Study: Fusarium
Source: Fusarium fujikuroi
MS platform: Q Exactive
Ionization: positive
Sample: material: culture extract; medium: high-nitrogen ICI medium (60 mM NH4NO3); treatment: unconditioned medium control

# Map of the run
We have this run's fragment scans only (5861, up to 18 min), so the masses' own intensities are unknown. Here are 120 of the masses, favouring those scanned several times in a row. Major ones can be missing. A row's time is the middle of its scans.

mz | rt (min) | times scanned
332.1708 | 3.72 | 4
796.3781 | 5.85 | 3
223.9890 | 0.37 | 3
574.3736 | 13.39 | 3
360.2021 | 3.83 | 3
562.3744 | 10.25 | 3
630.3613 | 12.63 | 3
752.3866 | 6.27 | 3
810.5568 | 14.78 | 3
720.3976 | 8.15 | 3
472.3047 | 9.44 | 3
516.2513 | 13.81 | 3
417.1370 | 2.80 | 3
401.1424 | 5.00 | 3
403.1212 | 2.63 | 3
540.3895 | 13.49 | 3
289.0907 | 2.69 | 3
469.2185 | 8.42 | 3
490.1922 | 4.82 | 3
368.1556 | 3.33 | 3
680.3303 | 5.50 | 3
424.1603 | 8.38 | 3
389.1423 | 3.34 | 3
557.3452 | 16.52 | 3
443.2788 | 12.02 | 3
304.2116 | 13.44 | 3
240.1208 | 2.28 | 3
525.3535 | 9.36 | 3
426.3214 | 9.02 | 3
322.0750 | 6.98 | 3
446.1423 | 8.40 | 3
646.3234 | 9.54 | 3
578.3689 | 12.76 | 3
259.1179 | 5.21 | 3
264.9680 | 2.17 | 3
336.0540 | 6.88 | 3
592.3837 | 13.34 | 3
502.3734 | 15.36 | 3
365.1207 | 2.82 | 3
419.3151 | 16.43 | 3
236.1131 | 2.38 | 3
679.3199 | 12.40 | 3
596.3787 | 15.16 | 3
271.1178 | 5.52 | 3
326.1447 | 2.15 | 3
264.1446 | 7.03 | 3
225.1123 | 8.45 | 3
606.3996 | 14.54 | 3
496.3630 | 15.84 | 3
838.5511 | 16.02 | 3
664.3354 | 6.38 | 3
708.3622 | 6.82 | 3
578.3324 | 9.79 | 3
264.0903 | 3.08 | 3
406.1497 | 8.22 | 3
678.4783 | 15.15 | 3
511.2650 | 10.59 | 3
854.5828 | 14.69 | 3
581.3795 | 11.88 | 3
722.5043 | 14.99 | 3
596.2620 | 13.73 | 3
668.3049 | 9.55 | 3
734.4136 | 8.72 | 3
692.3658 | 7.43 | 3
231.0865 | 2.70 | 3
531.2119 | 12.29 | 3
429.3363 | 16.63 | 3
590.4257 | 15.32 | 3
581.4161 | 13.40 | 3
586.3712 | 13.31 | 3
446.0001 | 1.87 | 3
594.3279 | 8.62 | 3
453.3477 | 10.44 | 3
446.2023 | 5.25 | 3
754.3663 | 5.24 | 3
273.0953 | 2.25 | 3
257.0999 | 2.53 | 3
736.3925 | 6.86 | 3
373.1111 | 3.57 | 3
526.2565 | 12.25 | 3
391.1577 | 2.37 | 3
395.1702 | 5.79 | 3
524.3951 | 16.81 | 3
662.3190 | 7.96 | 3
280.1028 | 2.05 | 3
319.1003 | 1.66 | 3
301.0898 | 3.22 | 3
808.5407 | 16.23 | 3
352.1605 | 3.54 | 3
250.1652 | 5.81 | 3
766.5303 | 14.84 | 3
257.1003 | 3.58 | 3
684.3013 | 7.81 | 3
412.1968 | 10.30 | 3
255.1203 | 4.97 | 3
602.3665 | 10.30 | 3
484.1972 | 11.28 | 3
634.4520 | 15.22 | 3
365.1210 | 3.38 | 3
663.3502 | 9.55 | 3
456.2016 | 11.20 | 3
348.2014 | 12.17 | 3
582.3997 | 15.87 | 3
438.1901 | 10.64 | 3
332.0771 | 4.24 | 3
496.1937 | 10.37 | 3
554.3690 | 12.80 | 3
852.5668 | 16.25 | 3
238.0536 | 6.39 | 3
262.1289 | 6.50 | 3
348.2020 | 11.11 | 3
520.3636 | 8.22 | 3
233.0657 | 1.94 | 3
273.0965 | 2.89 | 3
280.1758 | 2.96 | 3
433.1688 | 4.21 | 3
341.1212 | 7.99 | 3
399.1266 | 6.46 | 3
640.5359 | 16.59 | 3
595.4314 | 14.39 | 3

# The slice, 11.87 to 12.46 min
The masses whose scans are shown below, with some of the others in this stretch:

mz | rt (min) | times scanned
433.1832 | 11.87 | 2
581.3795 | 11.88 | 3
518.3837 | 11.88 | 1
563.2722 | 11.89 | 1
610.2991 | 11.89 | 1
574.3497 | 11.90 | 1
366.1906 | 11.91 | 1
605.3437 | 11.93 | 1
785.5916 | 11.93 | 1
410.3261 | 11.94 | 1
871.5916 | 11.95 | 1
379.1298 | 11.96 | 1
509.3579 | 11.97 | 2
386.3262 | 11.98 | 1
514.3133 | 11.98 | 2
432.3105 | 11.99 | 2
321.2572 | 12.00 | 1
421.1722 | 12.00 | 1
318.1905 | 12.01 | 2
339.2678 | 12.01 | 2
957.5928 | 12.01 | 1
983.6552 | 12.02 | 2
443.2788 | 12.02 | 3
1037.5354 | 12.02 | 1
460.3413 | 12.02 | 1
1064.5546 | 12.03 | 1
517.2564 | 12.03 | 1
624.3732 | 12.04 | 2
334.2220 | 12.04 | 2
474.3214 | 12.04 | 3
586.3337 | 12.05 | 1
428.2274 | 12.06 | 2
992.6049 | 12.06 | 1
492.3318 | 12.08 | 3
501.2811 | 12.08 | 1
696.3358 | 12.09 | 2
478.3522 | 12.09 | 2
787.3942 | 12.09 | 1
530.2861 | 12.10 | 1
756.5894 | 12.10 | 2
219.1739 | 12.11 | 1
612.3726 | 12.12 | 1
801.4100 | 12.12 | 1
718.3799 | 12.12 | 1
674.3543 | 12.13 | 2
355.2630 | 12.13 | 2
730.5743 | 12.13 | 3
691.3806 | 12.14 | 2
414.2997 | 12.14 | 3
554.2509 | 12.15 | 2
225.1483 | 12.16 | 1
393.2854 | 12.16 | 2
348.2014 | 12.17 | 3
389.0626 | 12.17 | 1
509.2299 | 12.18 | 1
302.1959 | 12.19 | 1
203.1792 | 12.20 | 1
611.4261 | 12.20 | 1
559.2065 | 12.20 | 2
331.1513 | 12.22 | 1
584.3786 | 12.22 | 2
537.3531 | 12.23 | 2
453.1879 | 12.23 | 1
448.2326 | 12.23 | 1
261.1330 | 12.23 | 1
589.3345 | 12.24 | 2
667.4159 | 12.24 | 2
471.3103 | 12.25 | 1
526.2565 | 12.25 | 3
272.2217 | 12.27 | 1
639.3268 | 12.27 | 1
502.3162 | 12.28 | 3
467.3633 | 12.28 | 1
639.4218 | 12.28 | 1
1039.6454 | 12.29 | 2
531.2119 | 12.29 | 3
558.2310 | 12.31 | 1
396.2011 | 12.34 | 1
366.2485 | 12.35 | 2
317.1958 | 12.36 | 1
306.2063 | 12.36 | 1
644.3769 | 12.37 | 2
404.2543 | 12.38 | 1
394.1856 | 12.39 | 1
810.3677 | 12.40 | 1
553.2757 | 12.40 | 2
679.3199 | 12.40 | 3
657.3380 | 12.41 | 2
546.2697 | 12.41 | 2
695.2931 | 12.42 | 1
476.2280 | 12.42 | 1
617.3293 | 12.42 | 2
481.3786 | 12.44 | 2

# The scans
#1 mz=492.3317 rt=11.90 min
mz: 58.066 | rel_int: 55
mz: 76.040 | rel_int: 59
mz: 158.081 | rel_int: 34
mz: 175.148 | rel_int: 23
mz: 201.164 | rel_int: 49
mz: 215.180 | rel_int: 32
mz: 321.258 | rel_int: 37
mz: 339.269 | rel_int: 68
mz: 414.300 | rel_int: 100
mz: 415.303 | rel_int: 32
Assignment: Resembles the [M+H]+ spectrum of a known compound (CC(=O)OCC(NC1CCC2(C)C(C1)CC(O)C1C2CCC2(C)C(C(C)CCC(=O)NCC(=O)O)CCC12)C(=O)O, m/z 579.3640); the precursor differs by -C3H5NO2. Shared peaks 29, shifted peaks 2. Ion C28H46NO6+, neutral C28H45NO6. Treat the relationship as a lead only.

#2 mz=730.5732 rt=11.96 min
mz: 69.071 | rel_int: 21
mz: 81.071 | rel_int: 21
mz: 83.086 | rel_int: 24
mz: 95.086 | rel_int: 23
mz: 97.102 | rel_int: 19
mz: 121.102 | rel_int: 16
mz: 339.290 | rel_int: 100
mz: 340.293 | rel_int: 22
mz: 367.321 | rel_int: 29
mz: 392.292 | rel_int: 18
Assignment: Composition C41H81NO7P+; not identified further. (p = 1.00)

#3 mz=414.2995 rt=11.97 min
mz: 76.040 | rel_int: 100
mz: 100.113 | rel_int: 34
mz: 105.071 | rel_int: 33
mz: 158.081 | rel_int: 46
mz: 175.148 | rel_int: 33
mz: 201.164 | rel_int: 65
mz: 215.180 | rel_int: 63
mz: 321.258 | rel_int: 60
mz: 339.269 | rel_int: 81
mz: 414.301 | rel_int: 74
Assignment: Composition C26H40NO3+; not identified further. (p = 1.00)

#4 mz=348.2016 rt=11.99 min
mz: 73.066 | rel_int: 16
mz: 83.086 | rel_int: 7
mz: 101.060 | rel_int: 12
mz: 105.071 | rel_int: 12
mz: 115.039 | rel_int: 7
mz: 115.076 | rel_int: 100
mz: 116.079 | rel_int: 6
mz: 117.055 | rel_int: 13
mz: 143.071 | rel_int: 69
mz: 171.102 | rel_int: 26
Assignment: Assigned product ions: 171.102 C9H15O3+, 117.055 C5H9O3+, 115.076 C6H11O2+, 105.071 C8H9+, 101.060 C5H9O2+, 73.066 C4H9O+. C16H30NO7+; most likely C16H26O7 as [M+NH4]+. No structure assigned. (p = 0.89)

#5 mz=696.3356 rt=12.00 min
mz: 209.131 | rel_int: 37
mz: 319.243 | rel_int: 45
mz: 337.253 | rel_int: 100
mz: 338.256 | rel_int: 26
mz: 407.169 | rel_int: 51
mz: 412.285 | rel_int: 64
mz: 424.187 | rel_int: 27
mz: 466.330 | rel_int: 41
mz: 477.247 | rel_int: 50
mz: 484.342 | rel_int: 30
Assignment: C37H47N5NaO7+; most likely C37H47N5O7 as [M+Na]+. No structure assigned. (p = 0.84) Likely class: Carboxylic acids and derivatives. This ion alone may not settle the call.

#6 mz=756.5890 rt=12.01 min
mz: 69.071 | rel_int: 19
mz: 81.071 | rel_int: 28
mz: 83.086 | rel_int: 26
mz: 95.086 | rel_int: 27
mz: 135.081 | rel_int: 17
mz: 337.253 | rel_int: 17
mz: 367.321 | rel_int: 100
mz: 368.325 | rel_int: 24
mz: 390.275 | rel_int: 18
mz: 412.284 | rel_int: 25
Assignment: C43H83NO7P+; most likely C43H82NO7P as [M+H]+. No structure assigned. (p = 0.96)

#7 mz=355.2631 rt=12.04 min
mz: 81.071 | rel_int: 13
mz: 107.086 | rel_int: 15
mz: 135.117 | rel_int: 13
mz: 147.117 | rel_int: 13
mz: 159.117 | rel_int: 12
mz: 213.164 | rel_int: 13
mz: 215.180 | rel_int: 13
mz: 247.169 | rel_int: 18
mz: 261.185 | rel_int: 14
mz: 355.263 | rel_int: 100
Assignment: Fragment formulas: 261.185 C17H25O2+, 247.169 C16H23O2+, 107.086 C8H11+, 81.071 C6H9+. Composition C24H35O2+; not identified further. (p = 1.00) Likely class: Steroids and steroid derivatives. Possibly formed in the source.

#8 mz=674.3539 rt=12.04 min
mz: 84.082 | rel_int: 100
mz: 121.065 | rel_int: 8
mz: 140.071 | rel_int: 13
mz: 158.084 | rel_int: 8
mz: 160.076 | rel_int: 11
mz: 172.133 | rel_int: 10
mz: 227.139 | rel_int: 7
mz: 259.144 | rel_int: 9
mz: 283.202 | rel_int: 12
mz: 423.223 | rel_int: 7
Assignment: Fragment formulas: 283.202 C15H27N2O3+, 140.071 C7H10NO2+, 84.082 C5H10N+. C37H48N5O7+; most likely C37H47N5O7 as [M+H]+. No structure assigned. (p = 0.92).
Candidates for C37H47N5O7 [M+H]+, with the chance of each:
  COn1cc(CC2NC(=O)C(CCCCCC(=O)C(C)O)NC(=O)C3CCCCN3C(=O)C(Cc3ccccc3)NC2=O)c2ccccc21 (in silico) (0.21)
  something else (0.79)

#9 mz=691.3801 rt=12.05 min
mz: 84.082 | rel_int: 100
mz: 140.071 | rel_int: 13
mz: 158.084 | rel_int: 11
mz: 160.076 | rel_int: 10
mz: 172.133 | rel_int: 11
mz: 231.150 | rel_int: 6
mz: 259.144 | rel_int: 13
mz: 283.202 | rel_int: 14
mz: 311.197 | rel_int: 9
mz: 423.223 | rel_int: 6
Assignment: Appears at about the same time as scan 8, and together they fit one molecule, C37H47N5O7, as [M+H]+ there and [M+NH4]+ here. That would make the ion C37H51N6O7+.

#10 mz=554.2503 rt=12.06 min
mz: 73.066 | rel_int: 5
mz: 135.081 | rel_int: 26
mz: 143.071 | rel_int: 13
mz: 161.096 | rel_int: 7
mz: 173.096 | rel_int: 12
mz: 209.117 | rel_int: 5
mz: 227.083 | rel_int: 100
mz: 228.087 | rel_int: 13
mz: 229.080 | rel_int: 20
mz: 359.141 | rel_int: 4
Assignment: Tentative composition C28H41ClNO8+. (p = 0.68)

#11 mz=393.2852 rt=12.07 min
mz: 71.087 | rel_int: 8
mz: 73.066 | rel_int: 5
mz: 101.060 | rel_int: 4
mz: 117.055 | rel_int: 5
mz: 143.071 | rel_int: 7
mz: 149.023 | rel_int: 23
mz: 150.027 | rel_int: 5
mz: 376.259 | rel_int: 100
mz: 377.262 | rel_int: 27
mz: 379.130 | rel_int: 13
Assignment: Losses from the precursor: NH3 to 376.259. Fragments: 376.259 C21H34N3O3+, 149.023 C8H5O3+, 117.055 C5H9O3+, 101.060 C5H9O2+, 73.066 C4H9O+, 71.087 C5H11+. Tentative composition C21H37N4O3+. (p = 0.64).
Candidates for C21H33N3O3 [M+NH4]+, with the chance of each:
  CC(C)(C)C(=O)Nc1cc(NC(=O)C(C)(C)C)cc(NC(=O)C(C)(C)C)c1 (0.25)
  something else (0.75)

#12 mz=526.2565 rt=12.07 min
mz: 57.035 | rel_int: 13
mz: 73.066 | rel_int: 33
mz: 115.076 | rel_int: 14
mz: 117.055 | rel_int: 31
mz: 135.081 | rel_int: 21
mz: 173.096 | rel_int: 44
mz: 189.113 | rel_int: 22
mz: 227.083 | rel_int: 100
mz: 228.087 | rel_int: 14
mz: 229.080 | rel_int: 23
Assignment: Assigned product ions: 227.083 C12H16ClO2+, 173.096 C12H13O+, 117.055 C5H9O3+, 73.066 C4H9O+. C27H41ClNO7+; most likely C27H37ClO7 as [M+NH4]+. No structure assigned. (p = 0.95)

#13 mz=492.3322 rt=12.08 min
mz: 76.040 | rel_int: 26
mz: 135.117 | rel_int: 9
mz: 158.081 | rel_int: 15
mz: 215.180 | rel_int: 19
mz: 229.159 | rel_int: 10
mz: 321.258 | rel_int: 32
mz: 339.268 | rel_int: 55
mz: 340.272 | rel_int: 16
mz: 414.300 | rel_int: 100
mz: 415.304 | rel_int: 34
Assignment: C28H46NO6+; most likely C28H45NO6 as [M+H]+. No structure assigned. (p = 0.97) Likely class: Steroids and steroid derivatives.

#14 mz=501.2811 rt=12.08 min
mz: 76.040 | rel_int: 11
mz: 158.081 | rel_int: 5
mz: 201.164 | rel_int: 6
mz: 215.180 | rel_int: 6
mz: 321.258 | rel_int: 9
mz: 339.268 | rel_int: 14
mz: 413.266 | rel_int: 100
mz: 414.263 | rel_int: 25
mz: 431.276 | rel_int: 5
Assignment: Peaks explained: 413.266 C24H38NaO4+, 321.258 C24H33+, 201.164 C15H21+. C27H42NaO7+; most likely C27H42O7 as [M+Na]+. No structure assigned. (p = 0.80).
Candidates for C27H42O7 [M+Na]+, with the chance of each:
  CC(=O)C(=O)OC1CCC2(C)C(C1)CC(O)C1C2CC(O)C2(C)C(C(C)CCC(=O)O)CCC12 (0.16)
  COC(=O)CCC(C)C1CCC2C3C(OC=O)CC4CC(O)CCC4(C)C3CC(OC=O)C12C (0.04)
  something else (0.80)

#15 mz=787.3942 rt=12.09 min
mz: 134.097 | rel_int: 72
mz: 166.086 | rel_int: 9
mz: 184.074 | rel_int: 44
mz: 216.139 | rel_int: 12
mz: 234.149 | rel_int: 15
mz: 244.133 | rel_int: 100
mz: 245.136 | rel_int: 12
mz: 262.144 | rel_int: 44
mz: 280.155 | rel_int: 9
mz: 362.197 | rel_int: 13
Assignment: Small ions: 134.097 C9H12N+. Formula: undetermined. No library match.

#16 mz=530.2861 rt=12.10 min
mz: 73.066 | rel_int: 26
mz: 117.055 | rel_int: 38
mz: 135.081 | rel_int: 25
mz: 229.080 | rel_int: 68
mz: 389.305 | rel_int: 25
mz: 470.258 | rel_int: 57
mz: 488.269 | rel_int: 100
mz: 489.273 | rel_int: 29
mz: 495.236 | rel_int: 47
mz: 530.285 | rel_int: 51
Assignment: Appears at about the same time as scan 1, and the two masses fit one molecule, C28H45NO6, as [M+H]+ there and [M+K]+ here. Going by this scan only: Small ions: 135.081 C9H11O+, 117.055 C5H9O3+. Formula: undetermined. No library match.

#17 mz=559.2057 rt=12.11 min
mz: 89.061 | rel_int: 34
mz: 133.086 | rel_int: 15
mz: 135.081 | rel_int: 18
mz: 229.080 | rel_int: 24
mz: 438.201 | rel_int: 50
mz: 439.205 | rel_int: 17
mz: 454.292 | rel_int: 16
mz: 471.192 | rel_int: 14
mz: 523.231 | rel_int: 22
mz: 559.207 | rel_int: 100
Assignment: Losses from the precursor: HCl to 523.231. Small ions: 135.081 C9H11O+, 133.086 C6H13O3+, 89.061 C4H9O2+. Often a marker: 133.086 (polyethylene glycol unit), 89.061 (polyethylene glycol unit); isomers are possible. Formula: undetermined. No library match.

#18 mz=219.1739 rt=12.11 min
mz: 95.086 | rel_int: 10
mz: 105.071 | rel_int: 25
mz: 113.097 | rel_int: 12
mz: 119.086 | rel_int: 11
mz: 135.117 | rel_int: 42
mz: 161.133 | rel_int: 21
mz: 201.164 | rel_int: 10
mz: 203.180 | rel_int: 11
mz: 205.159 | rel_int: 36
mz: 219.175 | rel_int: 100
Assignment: Composition C15H23O+; not identified further. (p = 1.00)

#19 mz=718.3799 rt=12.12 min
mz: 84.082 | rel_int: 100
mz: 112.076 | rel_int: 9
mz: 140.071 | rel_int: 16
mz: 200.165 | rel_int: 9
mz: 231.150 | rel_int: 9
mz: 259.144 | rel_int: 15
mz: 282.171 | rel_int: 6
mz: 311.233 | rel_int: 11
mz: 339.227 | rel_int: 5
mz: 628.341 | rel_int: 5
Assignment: Small ions: 140.071 C7H10NO2+, 112.076 C6H10NO+, 84.082 C5H10N+. Often a marker: 84.082 (lysine or pipecolate immonium); isomers are possible. Formula: undetermined. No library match.

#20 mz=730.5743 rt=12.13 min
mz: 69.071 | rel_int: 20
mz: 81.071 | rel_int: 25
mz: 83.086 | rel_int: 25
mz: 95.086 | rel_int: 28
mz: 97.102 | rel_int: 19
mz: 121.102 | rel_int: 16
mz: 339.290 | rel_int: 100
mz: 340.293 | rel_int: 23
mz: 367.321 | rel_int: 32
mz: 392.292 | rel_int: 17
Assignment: Composition C41H81NO7P+; not identified further. (p = 1.00)

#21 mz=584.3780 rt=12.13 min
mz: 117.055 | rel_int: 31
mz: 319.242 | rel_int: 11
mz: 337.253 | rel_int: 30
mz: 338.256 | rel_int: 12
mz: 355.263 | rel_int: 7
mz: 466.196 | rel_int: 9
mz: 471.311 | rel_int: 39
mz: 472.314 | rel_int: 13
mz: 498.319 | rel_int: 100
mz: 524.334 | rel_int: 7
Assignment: C31H54NO9+; most likely C31H50O9 as [M+NH4]+. No structure assigned. (p = 0.90)

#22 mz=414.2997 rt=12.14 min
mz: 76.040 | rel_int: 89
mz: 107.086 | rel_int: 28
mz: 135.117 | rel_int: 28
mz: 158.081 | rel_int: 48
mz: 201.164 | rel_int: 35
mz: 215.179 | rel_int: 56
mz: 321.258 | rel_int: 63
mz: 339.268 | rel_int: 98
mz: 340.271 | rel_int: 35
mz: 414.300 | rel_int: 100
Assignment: Composition C26H40NO3+; not identified further. Possibly formed in the source. (p = 1.00)

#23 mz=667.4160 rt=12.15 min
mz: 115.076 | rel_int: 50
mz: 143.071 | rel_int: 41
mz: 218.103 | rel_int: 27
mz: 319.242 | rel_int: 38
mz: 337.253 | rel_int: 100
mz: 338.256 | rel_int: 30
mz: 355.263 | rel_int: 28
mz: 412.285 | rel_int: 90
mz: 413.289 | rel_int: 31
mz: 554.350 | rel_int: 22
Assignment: C35H59N2O10+; most likely C35H55NO10 as [M+NH4]+. No structure assigned. (p = 0.94)

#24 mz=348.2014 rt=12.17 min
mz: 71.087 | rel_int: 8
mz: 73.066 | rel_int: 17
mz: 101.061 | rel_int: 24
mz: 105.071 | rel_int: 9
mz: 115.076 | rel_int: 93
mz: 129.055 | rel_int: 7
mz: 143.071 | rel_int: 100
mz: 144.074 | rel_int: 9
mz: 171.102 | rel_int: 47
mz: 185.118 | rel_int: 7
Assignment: Assigned ions: 171.102 C9H15O3+, 115.076 C6H11O2+, 101.061 C5H9O2+, 73.066 C4H9O+. C16H30NO7+; most likely C16H26O7 as [M+NH4]+. No structure assigned. (p = 0.90)

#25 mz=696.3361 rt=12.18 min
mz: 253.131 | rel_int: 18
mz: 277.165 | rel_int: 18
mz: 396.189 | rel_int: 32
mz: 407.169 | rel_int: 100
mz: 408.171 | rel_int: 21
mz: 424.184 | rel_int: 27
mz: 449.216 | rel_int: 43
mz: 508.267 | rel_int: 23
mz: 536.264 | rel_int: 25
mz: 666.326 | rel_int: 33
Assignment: Losses from the precursor: CH2O to 666.326. C37H47N5NaO7+; most likely C37H47N5O7 as [M+Na]+. No structure assigned. This ion alone may not settle the call. (p = 0.84)

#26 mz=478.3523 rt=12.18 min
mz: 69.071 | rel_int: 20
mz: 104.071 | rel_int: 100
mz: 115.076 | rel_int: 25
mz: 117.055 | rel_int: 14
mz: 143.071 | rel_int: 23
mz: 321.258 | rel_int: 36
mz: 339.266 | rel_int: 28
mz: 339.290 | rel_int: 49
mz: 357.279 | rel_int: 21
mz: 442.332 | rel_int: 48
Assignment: Losses from the precursor: 2 H2O to 442.332. C28H48NO5+; most likely C28H47NO5 as [M+H]+. No structure assigned. (p = 0.84)

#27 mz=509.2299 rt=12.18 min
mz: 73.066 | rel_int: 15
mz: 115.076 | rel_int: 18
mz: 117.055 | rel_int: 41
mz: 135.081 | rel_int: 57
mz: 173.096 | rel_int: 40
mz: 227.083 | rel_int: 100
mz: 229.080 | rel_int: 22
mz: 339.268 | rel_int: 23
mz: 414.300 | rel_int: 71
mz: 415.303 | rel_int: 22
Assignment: Appears at about the same time as scan 12, and the two masses fit one molecule, C27H37ClO7, as [M+NH4]+ there and [M+H]+ here. So this ion is probably C27H38ClO7+.

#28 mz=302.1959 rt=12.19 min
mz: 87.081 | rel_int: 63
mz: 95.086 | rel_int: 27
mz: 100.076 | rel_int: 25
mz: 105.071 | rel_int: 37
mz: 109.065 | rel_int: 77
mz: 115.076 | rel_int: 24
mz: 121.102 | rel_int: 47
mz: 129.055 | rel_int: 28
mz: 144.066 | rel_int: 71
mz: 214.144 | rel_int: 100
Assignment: Assigned product ions: 214.144 C11H20NO3+, 109.065 C7H9O+. Tentative composition C15H28NO5+. (p = 0.85)

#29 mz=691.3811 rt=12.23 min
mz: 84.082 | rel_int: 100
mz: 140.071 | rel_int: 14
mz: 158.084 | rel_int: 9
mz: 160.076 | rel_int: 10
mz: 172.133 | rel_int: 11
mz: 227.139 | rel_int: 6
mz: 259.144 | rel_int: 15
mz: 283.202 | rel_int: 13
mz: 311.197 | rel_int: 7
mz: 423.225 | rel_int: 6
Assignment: Appears at about the same time as scan 8, and together they fit one molecule, C37H47N5O7, as [M+H]+ there and [M+NH4]+ here. So this ion is probably C37H51N6O7+.

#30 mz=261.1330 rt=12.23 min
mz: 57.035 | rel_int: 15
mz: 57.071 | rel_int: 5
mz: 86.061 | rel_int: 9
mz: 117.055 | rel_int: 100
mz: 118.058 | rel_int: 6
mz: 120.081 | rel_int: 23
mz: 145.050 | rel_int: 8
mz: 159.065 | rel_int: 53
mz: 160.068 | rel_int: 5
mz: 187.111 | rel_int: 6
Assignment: Small ions: 120.081 C8H10N+, 117.055 C5H9O3+, 86.061 C4H8NO+. Often a marker: 120.081 (phenylalanine immonium); isomers are possible. Ranked ion formulas (unconfirmed): C12H21O6+ 0.29. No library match.

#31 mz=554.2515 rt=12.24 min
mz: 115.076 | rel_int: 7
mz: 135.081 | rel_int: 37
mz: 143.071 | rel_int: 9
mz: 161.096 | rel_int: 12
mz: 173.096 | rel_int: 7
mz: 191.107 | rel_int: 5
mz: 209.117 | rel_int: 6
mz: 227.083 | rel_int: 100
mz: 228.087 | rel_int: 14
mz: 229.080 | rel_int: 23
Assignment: Assigned ions: 227.083 C12H16ClO2+, 161.096 C11H13O+, 135.081 C9H11O+. Tentative composition C28H41ClNO8+. (p = 0.68)

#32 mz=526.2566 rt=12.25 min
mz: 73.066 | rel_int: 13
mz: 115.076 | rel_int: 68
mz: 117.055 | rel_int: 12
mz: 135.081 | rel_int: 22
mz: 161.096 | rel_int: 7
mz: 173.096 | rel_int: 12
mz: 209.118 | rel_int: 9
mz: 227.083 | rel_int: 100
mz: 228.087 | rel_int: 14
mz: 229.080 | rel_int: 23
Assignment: C27H41ClNO7+; most likely C27H37ClO7 as [M+NH4]+. No structure assigned. (p = 0.97)

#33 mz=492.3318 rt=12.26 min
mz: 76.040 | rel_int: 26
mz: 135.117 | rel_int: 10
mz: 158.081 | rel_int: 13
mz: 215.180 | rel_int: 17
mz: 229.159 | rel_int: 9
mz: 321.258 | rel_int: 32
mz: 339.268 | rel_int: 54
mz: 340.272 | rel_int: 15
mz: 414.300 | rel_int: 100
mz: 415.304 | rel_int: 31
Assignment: C28H46NO6+; most likely C28H45NO6 as [M+H]+. No structure assigned. (p = 0.97)

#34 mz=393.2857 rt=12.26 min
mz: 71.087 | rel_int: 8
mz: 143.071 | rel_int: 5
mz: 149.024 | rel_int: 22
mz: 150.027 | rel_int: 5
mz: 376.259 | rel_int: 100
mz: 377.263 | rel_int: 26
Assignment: Losses from the precursor: NH3 to 376.259. Tentative composition C21H37N4O3+. (p = 0.64).
Candidates for C21H33N3O3 [M+NH4]+, with the chance of each:
  CC(C)(C)C(=O)Nc1cc(NC(=O)C(C)(C)C)cc(NC(=O)C(C)(C)C)c1 (0.25)
  something else (0.75)

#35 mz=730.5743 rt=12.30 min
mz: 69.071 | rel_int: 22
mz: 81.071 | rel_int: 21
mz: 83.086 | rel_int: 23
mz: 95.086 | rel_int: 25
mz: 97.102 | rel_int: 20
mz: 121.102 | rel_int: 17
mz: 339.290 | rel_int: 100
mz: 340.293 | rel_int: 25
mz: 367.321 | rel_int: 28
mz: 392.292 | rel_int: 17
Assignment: Assigned product ions: 367.321 C23H43O3+, 339.290 C21H39O3+, 95.086 C7H11+, 83.086 C6H11+, 81.071 C6H9+, 69.071 C5H9+. Composition C41H81NO7P+; not identified further. (p = 1.00)

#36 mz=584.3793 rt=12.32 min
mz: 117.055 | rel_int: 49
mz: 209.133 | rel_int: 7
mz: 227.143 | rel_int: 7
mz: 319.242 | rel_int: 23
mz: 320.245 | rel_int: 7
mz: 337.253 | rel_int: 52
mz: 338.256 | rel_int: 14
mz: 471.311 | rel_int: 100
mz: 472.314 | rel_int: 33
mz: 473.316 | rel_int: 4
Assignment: Fragments: 471.311 C29H43O5+, 319.242 C24H31+, 209.133 C16H17+, 117.055 C5H9O3+. C31H54NO9+; most likely C31H50O9 as [M+NH4]+. No structure assigned. (p = 0.94) Likely class: Steroids and steroid derivatives.

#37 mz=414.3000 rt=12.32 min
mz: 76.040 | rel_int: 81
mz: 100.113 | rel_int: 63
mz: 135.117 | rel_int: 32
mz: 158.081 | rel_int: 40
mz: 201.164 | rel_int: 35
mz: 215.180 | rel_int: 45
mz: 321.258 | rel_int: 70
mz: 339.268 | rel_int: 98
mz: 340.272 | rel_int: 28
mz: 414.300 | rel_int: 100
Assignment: Composition C26H40NO3+; not identified further. (p = 1.00) Likely class: Steroids and steroid derivatives. Possibly formed in the source.

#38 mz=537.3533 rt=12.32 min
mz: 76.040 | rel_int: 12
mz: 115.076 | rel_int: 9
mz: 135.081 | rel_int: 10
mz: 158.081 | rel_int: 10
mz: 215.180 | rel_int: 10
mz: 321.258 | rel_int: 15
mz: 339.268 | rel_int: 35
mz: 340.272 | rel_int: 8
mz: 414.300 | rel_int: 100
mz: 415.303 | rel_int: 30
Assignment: Fragments: 414.300 C26H40NO3+, 339.268 C24H35O+. Likely CC(CCC(=O)NCC(=O)O)C1CCC2C3C(O)CC4CC(NC(CO)C(=O)O)CCC4(C)C3CCC12C or a close isomer (C29H48N2O7, [M+H]+). (p = 0.72)

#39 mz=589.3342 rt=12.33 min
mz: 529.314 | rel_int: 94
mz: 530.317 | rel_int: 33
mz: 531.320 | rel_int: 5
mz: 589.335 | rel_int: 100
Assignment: Appears at about the same time as scan 21, and the two masses fit one molecule, C31H50O9, as [M+NH4]+ there and [M+Na]+ here. That would make the ion C31H50NaO9+.

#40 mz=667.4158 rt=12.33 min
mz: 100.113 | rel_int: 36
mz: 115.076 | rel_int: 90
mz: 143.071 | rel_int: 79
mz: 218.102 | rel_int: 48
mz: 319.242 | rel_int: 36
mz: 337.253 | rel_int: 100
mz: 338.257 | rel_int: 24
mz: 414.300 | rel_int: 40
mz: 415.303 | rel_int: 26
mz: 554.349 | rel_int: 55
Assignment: C35H59N2O10+; most likely C35H55NO10 as [M+NH4]+. No structure assigned. (p = 0.94)

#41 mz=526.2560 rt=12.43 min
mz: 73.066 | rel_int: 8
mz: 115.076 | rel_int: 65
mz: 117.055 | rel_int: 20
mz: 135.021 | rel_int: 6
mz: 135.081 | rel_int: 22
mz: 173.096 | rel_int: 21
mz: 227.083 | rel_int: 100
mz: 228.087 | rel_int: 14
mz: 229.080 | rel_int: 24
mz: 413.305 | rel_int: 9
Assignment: Assigned product ions: 227.083 C12H16ClO2+, 115.076 C6H11O2+. C27H41ClNO7+; most likely C27H37ClO7 as [M+NH4]+. No structure assigned. (p = 0.97)

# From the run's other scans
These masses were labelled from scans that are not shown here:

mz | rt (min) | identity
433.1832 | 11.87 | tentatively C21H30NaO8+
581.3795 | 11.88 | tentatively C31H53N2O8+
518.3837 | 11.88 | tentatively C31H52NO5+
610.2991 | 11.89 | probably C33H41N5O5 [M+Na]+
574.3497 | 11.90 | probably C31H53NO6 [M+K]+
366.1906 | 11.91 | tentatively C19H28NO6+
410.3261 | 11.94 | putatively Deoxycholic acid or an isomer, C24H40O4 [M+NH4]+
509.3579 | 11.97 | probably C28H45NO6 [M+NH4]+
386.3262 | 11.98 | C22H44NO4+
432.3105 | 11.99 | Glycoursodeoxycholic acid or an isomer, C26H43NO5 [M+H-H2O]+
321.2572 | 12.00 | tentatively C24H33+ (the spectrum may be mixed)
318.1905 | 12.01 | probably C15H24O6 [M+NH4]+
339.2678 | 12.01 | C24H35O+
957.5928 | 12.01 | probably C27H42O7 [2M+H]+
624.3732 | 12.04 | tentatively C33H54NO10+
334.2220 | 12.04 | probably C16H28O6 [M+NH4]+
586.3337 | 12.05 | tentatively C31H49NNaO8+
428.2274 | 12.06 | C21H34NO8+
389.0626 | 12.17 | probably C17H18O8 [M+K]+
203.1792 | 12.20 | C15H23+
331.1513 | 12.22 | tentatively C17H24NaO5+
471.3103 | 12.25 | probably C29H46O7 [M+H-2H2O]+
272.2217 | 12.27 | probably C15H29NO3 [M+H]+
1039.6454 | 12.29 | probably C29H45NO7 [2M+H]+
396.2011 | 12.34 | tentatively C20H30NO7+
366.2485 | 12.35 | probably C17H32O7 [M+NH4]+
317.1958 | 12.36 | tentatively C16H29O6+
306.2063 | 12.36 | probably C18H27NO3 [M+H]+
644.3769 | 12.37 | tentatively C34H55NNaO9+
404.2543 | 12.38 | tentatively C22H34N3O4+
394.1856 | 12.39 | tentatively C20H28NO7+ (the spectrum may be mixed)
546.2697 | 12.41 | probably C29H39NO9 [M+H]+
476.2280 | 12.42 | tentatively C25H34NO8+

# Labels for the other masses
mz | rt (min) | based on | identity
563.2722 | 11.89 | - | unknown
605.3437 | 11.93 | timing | probably [M+NH4]+ of the molecule that gives 610.2991 (C33H41N5O5)
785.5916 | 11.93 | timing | probably [2M+H]+ of the molecule that gives 410.3261 (putatively Deoxycholic acid or an isomer)
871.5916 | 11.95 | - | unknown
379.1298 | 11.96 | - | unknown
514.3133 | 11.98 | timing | probably [M+Na]+ of the molecule that gives 509.3579 (C28H45NO6)
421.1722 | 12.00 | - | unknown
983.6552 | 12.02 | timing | probably [2M+H]+ of the molecule that gives 492.3318 (C28H45NO6)
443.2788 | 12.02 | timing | probably [M+H-2H2O]+ of the molecule that gives 957.5928 (C27H42O7)
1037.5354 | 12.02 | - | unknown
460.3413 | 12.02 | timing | probably [M+H-H2O]+ of the molecule that gives 478.3522 (C28H47NO5)
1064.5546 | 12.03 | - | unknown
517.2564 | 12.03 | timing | probably [M+K]+ of the molecule that gives 501.2811 (C27H42O7)
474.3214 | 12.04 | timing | probably [M+H-H2O]+ of the molecule that gives 492.3318 (C28H45NO6)
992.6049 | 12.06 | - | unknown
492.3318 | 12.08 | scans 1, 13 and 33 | probably C28H45NO6 [M+H]+
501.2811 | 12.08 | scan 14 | probably C27H42O7 [M+Na]+
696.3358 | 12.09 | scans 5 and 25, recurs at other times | probably C37H47N5O7 [M+Na]+ (perhaps background, or a peak's tail)
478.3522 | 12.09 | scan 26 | probably C28H47NO5 [M+H]+
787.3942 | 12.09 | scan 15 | unknown
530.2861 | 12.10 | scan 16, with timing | probably [M+K]+ of the molecule that gives 492.3318 (C28H45NO6)
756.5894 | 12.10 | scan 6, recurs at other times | probably C43H82NO7P [M+H]+ (perhaps background, or a peak's tail)
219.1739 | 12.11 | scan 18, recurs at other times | C15H23O+ (perhaps background, or a peak's tail)
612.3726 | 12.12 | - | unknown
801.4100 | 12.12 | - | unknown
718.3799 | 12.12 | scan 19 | unknown
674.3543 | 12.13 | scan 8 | probably C37H47N5O7 [M+H]+
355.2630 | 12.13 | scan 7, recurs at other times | C24H35O2+ (perhaps background, or a peak's tail)
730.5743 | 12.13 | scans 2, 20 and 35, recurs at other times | C41H81NO7P+ (perhaps background, or a peak's tail)
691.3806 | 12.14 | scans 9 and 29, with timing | probably [M+NH4]+ of the molecule that gives 674.3543 (C37H47N5O7)
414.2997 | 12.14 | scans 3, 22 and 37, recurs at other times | C26H40NO3+ (perhaps background, or a peak's tail)
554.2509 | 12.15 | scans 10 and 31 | tentatively C28H41ClNO8+
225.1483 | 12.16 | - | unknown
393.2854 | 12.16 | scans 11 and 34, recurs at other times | tentatively C21H37N4O3+ (perhaps background, or a peak's tail)
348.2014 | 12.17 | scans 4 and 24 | probably C16H26O7 [M+NH4]+
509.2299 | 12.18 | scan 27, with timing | probably [M+H]+ of the molecule that gives 526.2565 (C27H37ClO7)
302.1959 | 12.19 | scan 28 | tentatively C15H28NO5+
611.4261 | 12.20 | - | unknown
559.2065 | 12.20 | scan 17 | unknown
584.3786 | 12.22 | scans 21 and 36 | probably C31H50O9 [M+NH4]+
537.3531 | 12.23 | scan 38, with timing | likely CC(CCC(=O)NCC(=O)O)C1CCC2C3C(O)CC4CC(NC(CO)C(=O)O)CCC4(C)C3CCC12C or an isomer, C29H48N2O7 [M+H]+, though it may just be [M+NH4]+ of the molecule that gives 1039.6454 (C29H45NO7)
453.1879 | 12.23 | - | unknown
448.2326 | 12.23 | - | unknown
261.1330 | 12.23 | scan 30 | unknown
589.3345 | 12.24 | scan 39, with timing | probably [M+Na]+ of the molecule that gives 584.3786 (C31H50O9)
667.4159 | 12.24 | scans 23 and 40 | probably C35H55NO10 [M+NH4]+
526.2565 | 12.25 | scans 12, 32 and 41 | probably C27H37ClO7 [M+NH4]+
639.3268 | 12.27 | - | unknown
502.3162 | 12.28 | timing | probably [M+H-H2O]+ of the molecule that gives 1039.6454 (C29H45NO7)
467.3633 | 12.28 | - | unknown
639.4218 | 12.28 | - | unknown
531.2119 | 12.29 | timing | probably [M+Na]+ of the molecule that gives 526.2565 (C27H37ClO7)
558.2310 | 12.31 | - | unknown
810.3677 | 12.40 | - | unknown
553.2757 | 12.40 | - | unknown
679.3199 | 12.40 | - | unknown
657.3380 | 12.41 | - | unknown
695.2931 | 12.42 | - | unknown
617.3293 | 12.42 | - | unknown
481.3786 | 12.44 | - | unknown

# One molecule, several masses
- At 11.89 min, 2 masses probably come from one molecule, C33H41N5O5: 610.2991 [M+Na]+ and 605.3437 [M+NH4]+.
- At 11.94 min, 2 masses probably come from one molecule, putatively Deoxycholic acid or an isomer (C24H40O4): 410.3261 [M+NH4]+ and 785.5916 [2M+H]+.
- At 11.97 min, 2 masses probably come from one molecule, C28H45NO6: 509.3579 [M+NH4]+ and 514.3133 [M+Na]+.
- At 12.01 min, 2 masses probably come from one molecule, C27H42O7: 957.5928 [2M+H]+ and 443.2788 [M+H-2H2O]+.
- At 12.08 min, 4 masses probably come from one molecule, C28H45NO6: 492.3318 [M+H]+, 530.2861 [M+K]+, 474.3214 [M+H-H2O]+ and 983.6552 [2M+H]+.
- At 12.08 min, 2 masses probably come from one molecule, C27H42O7: 501.2811 [M+Na]+ and 517.2564 [M+K]+.
- At 12.09 min, 2 masses probably come from one molecule, C28H47NO5: 478.3522 [M+H]+ and 460.3413 [M+H-H2O]+.
- At 12.13 min, 2 masses probably come from one molecule, C37H47N5O7: 674.3543 [M+H]+ and 691.3806 [M+NH4]+.
- At 12.22 min, 2 masses probably come from one molecule, C31H50O9: 584.3786 [M+NH4]+ and 589.3345 [M+Na]+.
- At 12.25 min, 3 masses probably come from one molecule, C27H37ClO7: 526.2565 [M+NH4]+, 509.2299 [M+H]+ and 531.2119 [M+Na]+.
- At 12.29 min, 2 masses probably come from one molecule, C29H45NO7: 1039.6454 [2M+H]+ and 502.3162 [M+H-H2O]+.